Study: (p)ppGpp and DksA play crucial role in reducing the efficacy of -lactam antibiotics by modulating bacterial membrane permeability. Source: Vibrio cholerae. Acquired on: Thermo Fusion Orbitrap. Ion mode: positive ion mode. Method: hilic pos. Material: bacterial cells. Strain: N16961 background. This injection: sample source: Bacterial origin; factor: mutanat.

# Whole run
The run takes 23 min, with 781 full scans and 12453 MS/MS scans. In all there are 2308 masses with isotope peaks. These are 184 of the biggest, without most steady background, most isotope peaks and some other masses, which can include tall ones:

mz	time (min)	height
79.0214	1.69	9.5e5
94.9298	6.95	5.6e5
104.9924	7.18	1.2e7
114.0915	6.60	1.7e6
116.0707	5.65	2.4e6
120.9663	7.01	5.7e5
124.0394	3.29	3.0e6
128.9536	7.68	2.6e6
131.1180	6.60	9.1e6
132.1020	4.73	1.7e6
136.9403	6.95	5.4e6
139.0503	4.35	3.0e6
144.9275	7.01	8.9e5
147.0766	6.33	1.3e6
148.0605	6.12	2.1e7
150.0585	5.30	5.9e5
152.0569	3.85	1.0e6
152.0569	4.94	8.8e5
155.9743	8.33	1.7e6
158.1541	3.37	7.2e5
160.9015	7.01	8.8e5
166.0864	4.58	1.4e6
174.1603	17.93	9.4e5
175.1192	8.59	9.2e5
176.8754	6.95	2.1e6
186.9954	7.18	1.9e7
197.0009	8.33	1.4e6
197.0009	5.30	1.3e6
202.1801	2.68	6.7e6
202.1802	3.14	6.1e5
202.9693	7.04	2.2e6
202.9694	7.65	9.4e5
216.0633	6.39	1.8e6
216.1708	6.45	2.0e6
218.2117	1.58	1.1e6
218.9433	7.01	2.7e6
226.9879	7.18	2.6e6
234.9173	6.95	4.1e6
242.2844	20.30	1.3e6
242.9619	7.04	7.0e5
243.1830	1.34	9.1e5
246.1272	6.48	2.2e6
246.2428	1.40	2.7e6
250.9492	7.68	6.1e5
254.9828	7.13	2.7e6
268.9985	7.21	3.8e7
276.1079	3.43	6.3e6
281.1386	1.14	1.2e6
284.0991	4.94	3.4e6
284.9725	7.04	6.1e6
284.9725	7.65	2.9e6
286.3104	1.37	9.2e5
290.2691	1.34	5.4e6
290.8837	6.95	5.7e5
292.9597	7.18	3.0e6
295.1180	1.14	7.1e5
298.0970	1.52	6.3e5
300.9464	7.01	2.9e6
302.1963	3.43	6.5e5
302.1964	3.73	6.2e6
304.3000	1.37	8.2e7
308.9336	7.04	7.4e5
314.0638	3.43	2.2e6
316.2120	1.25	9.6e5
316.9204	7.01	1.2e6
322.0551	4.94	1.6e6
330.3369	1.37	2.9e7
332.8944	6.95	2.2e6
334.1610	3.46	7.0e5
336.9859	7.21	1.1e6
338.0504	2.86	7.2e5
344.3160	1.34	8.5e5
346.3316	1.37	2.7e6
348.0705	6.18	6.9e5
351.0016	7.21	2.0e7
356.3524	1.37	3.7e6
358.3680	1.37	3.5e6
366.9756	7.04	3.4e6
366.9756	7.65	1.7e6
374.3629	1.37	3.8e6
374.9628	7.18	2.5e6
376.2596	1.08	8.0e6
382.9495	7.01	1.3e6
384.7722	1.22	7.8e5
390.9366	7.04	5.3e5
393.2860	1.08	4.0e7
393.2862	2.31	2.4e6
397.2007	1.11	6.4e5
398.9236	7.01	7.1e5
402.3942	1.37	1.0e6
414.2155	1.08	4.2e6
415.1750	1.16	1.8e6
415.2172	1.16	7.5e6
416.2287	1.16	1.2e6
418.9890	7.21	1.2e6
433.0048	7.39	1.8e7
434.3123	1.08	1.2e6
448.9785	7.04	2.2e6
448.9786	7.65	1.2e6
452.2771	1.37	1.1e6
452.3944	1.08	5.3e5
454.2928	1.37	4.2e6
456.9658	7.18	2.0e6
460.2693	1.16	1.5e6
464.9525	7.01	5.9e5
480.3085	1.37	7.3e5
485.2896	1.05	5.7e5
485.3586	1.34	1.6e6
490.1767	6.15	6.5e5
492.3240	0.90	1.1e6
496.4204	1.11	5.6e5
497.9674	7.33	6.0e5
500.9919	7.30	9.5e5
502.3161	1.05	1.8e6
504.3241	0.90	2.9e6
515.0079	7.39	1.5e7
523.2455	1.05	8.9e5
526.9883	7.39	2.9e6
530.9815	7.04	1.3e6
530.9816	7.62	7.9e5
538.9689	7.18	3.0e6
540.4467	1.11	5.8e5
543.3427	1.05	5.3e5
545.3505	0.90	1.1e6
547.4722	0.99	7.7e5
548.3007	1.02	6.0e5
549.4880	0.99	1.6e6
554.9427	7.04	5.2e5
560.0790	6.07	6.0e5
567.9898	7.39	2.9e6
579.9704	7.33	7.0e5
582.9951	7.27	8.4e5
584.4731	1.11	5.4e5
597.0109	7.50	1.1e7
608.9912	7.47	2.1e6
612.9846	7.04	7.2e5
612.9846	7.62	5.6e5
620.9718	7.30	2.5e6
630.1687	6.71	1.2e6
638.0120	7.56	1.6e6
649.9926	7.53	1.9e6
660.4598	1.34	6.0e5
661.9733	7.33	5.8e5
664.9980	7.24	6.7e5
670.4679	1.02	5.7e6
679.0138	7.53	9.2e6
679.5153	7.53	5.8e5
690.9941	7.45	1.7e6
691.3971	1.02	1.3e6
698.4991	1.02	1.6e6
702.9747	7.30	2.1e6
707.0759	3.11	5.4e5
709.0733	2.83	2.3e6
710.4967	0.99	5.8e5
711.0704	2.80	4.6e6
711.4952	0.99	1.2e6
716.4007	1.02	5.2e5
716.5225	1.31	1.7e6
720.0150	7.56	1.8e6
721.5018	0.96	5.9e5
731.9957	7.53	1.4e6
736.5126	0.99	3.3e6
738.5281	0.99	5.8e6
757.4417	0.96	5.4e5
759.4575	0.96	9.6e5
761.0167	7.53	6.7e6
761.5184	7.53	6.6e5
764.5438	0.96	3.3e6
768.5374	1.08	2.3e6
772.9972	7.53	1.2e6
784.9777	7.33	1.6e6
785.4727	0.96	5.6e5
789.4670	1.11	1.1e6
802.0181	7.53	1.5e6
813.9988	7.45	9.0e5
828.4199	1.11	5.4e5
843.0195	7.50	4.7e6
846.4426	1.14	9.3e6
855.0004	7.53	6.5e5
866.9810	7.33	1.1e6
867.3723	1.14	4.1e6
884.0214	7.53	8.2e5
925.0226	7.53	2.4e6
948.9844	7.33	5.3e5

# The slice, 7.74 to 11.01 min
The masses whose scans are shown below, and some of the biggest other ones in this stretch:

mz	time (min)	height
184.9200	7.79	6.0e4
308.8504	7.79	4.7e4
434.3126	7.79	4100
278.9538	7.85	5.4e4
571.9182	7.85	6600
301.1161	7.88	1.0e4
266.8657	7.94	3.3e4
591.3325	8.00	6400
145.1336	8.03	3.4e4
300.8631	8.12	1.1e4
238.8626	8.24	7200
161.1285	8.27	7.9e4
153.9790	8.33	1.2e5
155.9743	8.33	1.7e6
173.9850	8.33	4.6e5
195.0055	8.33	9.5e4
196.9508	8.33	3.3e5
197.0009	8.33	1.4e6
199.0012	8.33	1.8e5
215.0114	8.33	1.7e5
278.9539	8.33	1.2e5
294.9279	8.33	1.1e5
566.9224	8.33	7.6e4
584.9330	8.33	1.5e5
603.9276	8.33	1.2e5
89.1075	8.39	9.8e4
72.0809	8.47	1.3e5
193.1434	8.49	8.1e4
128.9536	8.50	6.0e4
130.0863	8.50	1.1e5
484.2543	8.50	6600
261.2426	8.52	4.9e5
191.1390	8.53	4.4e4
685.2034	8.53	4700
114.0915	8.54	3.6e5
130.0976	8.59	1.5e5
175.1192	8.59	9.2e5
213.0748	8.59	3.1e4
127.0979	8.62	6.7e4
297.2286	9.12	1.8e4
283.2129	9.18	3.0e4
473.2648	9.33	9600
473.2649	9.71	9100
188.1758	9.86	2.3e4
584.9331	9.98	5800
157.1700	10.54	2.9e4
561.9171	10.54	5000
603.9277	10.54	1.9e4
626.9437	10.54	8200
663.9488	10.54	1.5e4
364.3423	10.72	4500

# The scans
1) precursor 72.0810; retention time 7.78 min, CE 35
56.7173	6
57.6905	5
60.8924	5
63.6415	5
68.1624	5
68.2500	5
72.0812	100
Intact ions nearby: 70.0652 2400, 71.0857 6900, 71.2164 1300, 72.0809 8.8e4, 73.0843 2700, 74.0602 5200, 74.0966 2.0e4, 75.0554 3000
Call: Composition C4H10N+; not identified further. A better scan would help confirm this.

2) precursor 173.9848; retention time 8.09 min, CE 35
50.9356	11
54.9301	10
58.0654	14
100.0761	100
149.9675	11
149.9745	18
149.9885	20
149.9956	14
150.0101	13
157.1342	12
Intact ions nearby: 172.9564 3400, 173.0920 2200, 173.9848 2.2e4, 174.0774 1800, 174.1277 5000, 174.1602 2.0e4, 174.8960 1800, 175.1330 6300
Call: No formula scored well. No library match. The spectrum may be mixed.

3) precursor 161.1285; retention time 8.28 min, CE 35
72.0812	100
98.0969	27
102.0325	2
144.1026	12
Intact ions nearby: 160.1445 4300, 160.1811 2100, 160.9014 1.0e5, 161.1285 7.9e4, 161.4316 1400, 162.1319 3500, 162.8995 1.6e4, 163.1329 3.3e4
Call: Composition C7H17N2O2+; not identified further.
Peak assignments:
  m/z 144.1026 C7H14NO2+
  m/z 98.0969 C6H12N+
  m/z 72.0812 C4H10N+

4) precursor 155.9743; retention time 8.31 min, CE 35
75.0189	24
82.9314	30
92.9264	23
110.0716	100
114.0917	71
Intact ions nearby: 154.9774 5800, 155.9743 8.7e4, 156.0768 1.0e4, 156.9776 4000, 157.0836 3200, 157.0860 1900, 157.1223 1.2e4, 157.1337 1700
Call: No formula scored well. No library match.

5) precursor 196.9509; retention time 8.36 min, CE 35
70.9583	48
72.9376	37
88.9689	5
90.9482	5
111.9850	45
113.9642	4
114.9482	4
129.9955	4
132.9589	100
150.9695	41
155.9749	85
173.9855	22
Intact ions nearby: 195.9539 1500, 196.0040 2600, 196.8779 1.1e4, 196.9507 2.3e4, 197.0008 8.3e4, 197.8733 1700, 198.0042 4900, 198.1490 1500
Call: Reads as inorganic or metal-containing ion. The spectrum may be mixed.

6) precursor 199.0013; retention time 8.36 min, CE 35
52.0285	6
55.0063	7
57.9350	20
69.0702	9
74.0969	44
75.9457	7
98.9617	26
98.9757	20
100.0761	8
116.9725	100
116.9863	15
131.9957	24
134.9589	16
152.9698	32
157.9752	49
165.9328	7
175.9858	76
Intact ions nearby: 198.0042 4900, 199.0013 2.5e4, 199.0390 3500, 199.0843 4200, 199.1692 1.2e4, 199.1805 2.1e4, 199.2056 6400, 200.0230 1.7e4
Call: Reads as inorganic or metal-containing ion. The spectrum may be mixed.

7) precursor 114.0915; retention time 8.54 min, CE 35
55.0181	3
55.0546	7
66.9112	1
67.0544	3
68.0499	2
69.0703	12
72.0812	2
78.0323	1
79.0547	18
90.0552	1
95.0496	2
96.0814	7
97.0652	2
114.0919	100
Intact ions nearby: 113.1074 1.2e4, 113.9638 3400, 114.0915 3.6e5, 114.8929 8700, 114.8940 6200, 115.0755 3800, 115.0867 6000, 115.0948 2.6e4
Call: Composition C6H12NO+; not identified further.
Peak assignments:
  m/z 114.0919 C6H12NO+ precursor
  m/z 97.0652 C6H9O+
  m/z 96.0814 C6H10N+
  m/z 79.0547 C6H7+
  m/z 72.0812 C4H10N+
  m/z 69.0703 C5H9+
  m/z 68.0499 C4H6N+
  m/z 67.0544 C5H7+
  m/z 55.0546 C4H7+
  m/z 55.0181 C3H3O+

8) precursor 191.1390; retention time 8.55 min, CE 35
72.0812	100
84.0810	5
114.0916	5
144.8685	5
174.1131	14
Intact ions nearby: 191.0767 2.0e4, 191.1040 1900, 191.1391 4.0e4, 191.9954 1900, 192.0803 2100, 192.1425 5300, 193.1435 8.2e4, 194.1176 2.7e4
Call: Composition C8H19N2O3+; not identified further.
Peak assignments:
  m/z 174.1131 C8H16NO3+
  m/z 114.0916 C6H12NO+
  m/z 84.0810 C5H10N+
  m/z 72.0812 C4H10N+

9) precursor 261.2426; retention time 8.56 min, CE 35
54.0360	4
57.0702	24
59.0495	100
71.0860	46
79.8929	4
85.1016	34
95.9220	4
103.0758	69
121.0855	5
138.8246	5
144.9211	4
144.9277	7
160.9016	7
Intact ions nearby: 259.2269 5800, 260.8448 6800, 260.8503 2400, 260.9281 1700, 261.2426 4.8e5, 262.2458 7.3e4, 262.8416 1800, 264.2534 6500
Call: Ion C15H33O3+, likely [M+H]+ of C15H32O3; structure open. Likely class: Organooxygen compounds.
Ranked candidates for C15H32O3 [M+H]+:
  1-[2-(2-methoxyethoxy)ethoxy]decane, CCCCCCCCCCOCCOCCOC, p=45%
  other, p=55%
Peak assignments:
  m/z 121.0855 C5H13O3+
  m/z 103.0758 C5H11O2+
  m/z 85.1016 C6H13+
  m/z 71.0860 C5H11+
  m/z 59.0495 C3H7O+
  m/z 57.0702 C4H9+

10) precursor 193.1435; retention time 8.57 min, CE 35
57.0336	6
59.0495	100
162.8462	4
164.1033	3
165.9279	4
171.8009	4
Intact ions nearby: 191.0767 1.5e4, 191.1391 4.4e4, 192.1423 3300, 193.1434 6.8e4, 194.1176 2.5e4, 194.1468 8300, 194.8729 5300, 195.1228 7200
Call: Ion C9H21O4+, likely [M+H]+ of C9H20O4; structure open. Likely class: Organooxygen compounds.
Ranked candidates for C9H20O4 [M+H]+:
  2-[2-(2-hydroxypropoxy)propoxy]propan-1-ol, CC(O)COC(C)COC(C)CO, p=19%
  1-[2-(2-hydroxypropoxy)propoxy]propan-2-ol, CC(O)COCC(C)OCC(C)O, p=10%
  3-[3-(3-hydroxypropoxy)propoxy]propan-1-ol, OCCCOCCCOCCCO, p=7%
  other, p=64%
Peak assignments:
  m/z 59.0495 C3H7O+
  m/z 57.0336 C3H5O+

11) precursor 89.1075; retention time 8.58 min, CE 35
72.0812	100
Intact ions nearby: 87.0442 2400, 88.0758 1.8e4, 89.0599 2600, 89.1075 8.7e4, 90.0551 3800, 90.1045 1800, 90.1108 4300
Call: Ion C4H13N2+, likely [M+H]+ of C4H12N2; structure open. Likely class: Organonitrogen compounds.
Ranked candidates for C4H12N2 [M+H]+:
  Putrescine, NCCCCN, p=8%
  1,1-Dimethylethylenediamine, CN(C)CCN, p=6%
  N-Ethylethylenediamine, CCNCCN, p=5%
  2-N'-methylpropane-2,2-diamine, CNC(C)(C)N (in silico), p=3%
  other, p=78%
Peak assignments:
  m/z 72.0812 C4H10N+

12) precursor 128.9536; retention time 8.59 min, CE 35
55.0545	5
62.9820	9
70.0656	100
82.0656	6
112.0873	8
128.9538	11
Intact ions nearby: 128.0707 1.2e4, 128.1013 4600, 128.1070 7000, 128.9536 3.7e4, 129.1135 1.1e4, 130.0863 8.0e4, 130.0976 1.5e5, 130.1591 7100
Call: No formula scored well. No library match.

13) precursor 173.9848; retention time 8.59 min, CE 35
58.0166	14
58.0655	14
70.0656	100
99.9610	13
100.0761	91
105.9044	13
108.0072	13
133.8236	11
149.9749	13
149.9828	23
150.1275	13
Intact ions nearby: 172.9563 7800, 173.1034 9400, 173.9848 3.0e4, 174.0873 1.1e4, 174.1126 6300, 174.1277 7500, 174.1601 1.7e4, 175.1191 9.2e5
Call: No formula scored well. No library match. The spectrum may be mixed.

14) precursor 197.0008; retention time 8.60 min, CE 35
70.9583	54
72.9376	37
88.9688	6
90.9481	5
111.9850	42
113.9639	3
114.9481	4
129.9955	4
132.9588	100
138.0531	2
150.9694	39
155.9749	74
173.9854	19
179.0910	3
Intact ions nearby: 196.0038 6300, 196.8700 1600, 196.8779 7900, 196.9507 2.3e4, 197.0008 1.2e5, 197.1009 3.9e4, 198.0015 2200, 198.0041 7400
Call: Reads as inorganic or metal-containing ion.

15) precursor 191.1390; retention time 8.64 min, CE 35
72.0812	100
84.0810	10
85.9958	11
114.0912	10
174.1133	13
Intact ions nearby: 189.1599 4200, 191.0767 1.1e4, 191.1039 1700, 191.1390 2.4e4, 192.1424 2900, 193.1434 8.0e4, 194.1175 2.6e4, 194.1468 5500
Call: Ion C8H19N2O3+, likely [M+H]+ of C8H18N2O3; structure open.
Ranked candidates for C8H18N2O3 [M+H]+:
  NCCCCNCCC(O)C(=O)O (in silico), p=15%
  NCCCCNCC(=O)C(O)CO (in silico), p=5%
  other, p=80%
Peak assignments:
  m/z 174.1133 C8H16NO3+
  m/z 114.0912 C6H12NO+
  m/z 84.0810 C5H10N+
  m/z 72.0812 C4H10N+

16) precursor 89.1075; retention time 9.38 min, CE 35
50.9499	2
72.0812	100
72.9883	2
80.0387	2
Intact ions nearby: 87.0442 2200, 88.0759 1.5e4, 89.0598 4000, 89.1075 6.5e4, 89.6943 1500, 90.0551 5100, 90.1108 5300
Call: Ion C4H13N2+, likely [M+H]+ of C4H12N2; structure open. Likely class: Organonitrogen compounds.
Ranked candidates for C4H12N2 [M+H]+:
  Putrescine, NCCCCN, p=8%
  1,1-Dimethylethylenediamine, CN(C)CCN, p=5%
  N-Ethylethylenediamine, CCNCCN, p=5%
  3-aminopropyl(methanidyl)azanium, [CH2-][NH2+]CCCN, p=4%
  other, p=78%
Peak assignments:
  m/z 72.0812 C4H10N+

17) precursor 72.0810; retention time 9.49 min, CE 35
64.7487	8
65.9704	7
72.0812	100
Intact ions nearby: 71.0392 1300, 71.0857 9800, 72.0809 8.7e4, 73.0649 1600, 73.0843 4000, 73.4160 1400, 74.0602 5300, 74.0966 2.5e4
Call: This mass peaks at the same time as that of scan 11, and together they fit one molecule, C4H12N2, as [M+H]+ there and [M+H-NH3]+ here. That would make the ion C4H10N+.

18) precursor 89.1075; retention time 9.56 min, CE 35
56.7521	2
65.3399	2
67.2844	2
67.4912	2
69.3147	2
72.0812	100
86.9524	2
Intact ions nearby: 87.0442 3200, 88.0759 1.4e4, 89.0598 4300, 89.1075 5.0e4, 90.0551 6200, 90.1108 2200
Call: Ion C4H13N2+, likely [M+H]+ of C4H12N2; structure open. Likely class: Organonitrogen compounds. A better scan would help confirm this.
Peak assignments:
  m/z 72.0812 C4H10N+

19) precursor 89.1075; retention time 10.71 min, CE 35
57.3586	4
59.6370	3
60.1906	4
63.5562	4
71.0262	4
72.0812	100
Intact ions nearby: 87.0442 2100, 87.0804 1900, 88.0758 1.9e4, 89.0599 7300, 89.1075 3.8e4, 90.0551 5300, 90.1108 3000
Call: Ion C4H13N2+, likely [M+H]+ of C4H12N2; structure open. Likely class: Organonitrogen compounds. A better scan would help confirm this.
Ranked candidates for C4H12N2 [M+H]+:
  Putrescine, NCCCCN, p=33%
  1,1-Dimethylethylenediamine, CN(C)CCN, p=4%
  N-Ethylethylenediamine, CCNCCN, p=3%
  other, p=60%
Peak assignments:
  m/z 72.0812 C4H10N+

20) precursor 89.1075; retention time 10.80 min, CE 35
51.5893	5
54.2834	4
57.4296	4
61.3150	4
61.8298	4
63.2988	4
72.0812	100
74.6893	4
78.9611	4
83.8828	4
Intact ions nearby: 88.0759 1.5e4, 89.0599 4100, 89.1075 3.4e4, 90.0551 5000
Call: Ion C4H13N2+, likely [M+H]+ of C4H12N2; structure open.
Peak assignments:
  m/z 72.0812 C4H10N+

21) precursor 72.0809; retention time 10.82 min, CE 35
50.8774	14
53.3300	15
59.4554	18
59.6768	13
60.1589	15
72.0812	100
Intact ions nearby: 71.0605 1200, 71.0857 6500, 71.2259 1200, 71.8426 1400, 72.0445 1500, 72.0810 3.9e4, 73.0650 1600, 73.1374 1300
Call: This mass peaks at the same time as that of scan 11, and the two masses fit one molecule, C4H12N2, as [M+H]+ there and [M+H-NH3]+ here. So this ion is probably C4H10N+.

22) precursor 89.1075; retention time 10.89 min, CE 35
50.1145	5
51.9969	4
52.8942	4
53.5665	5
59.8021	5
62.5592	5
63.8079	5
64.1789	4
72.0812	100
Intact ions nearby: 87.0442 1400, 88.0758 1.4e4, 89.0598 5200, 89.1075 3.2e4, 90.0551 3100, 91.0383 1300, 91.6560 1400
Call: Ion C4H13N2+, likely [M+H]+ of C4H12N2; structure open. Likely class: Organonitrogen compounds.
Ranked candidates for C4H12N2 [M+H]+:
  Putrescine, NCCCCN, p=37%
  1,1-Dimethylethylenediamine, CN(C)CCN, p=6%
  other, p=57%
Peak assignments:
  m/z 72.0812 C4H10N+

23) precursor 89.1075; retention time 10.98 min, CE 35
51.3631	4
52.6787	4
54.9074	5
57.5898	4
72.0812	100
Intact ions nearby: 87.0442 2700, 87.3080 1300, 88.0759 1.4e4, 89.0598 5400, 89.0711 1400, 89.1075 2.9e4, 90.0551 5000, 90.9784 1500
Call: Ion C4H13N2+, likely [M+H]+ of C4H12N2; structure open. A better scan would help confirm this.
Ranked candidates for C4H12N2 [M+H]+:
  Putrescine, NCCCCN, p=33%
  1,1-Dimethylethylenediamine, CN(C)CCN, p=5%
  N-Ethylethylenediamine, CCNCCN, p=4%
  other, p=58%
Peak assignments:
  m/z 72.0812 C4H10N+

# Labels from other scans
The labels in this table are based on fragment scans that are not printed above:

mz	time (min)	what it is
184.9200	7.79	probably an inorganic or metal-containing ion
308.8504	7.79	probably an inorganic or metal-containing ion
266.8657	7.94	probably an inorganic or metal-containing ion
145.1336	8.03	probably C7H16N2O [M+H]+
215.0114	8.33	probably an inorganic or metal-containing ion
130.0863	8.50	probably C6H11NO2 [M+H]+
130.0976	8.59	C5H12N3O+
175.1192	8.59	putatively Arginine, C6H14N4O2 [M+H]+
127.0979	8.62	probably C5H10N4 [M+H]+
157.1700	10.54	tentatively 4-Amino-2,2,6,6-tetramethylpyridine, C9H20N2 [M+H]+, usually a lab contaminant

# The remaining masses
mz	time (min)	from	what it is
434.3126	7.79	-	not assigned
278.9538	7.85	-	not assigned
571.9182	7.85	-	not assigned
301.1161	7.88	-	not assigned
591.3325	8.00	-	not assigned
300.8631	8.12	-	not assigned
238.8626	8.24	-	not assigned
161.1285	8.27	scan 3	C7H17N2O2+
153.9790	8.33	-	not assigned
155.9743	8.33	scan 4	not assigned
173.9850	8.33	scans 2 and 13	not assigned
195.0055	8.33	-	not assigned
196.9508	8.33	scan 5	probably an inorganic or metal-containing ion
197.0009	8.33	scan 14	probably an inorganic or metal-containing ion
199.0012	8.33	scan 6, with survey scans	probably an isotope peak of 197.0009
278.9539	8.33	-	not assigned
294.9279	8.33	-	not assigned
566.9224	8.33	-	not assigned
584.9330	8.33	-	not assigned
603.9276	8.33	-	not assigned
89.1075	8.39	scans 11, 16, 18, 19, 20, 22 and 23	probably C4H12N2 [M+H]+
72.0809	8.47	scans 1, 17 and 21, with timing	probably [M+H-NH3]+ of the molecule that gives 89.1075 (C4H12N2)
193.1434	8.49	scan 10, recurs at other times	probably C9H20O4 [M+H]+ (perhaps background, or a peak's tail)
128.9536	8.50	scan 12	not assigned
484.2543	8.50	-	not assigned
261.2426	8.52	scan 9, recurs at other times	probably C15H32O3 [M+H]+ (perhaps background, or a peak's tail)
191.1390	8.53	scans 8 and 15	probably C8H18N2O3 [M+H]+
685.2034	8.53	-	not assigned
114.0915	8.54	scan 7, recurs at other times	C6H12NO+ (perhaps background, or a peak's tail)
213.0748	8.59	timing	probably [M+K]+ of the molecule that gives 175.1192 (putatively Arginine)
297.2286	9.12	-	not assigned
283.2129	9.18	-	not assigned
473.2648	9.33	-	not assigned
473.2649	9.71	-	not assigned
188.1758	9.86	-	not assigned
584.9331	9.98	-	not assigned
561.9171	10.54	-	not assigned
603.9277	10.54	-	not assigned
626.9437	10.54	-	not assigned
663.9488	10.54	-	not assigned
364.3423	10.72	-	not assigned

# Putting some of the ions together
- At 8.39 min, 2 masses probably come from one molecule, C4H12N2: 89.1075 [M+H]+ and 72.0809 [M+H-NH3]+.
- At 8.59 min, 2 masses probably come from one molecule, putatively Arginine (C6H14N4O2): 175.1192 [M+H]+ and 213.0748 [M+K]+.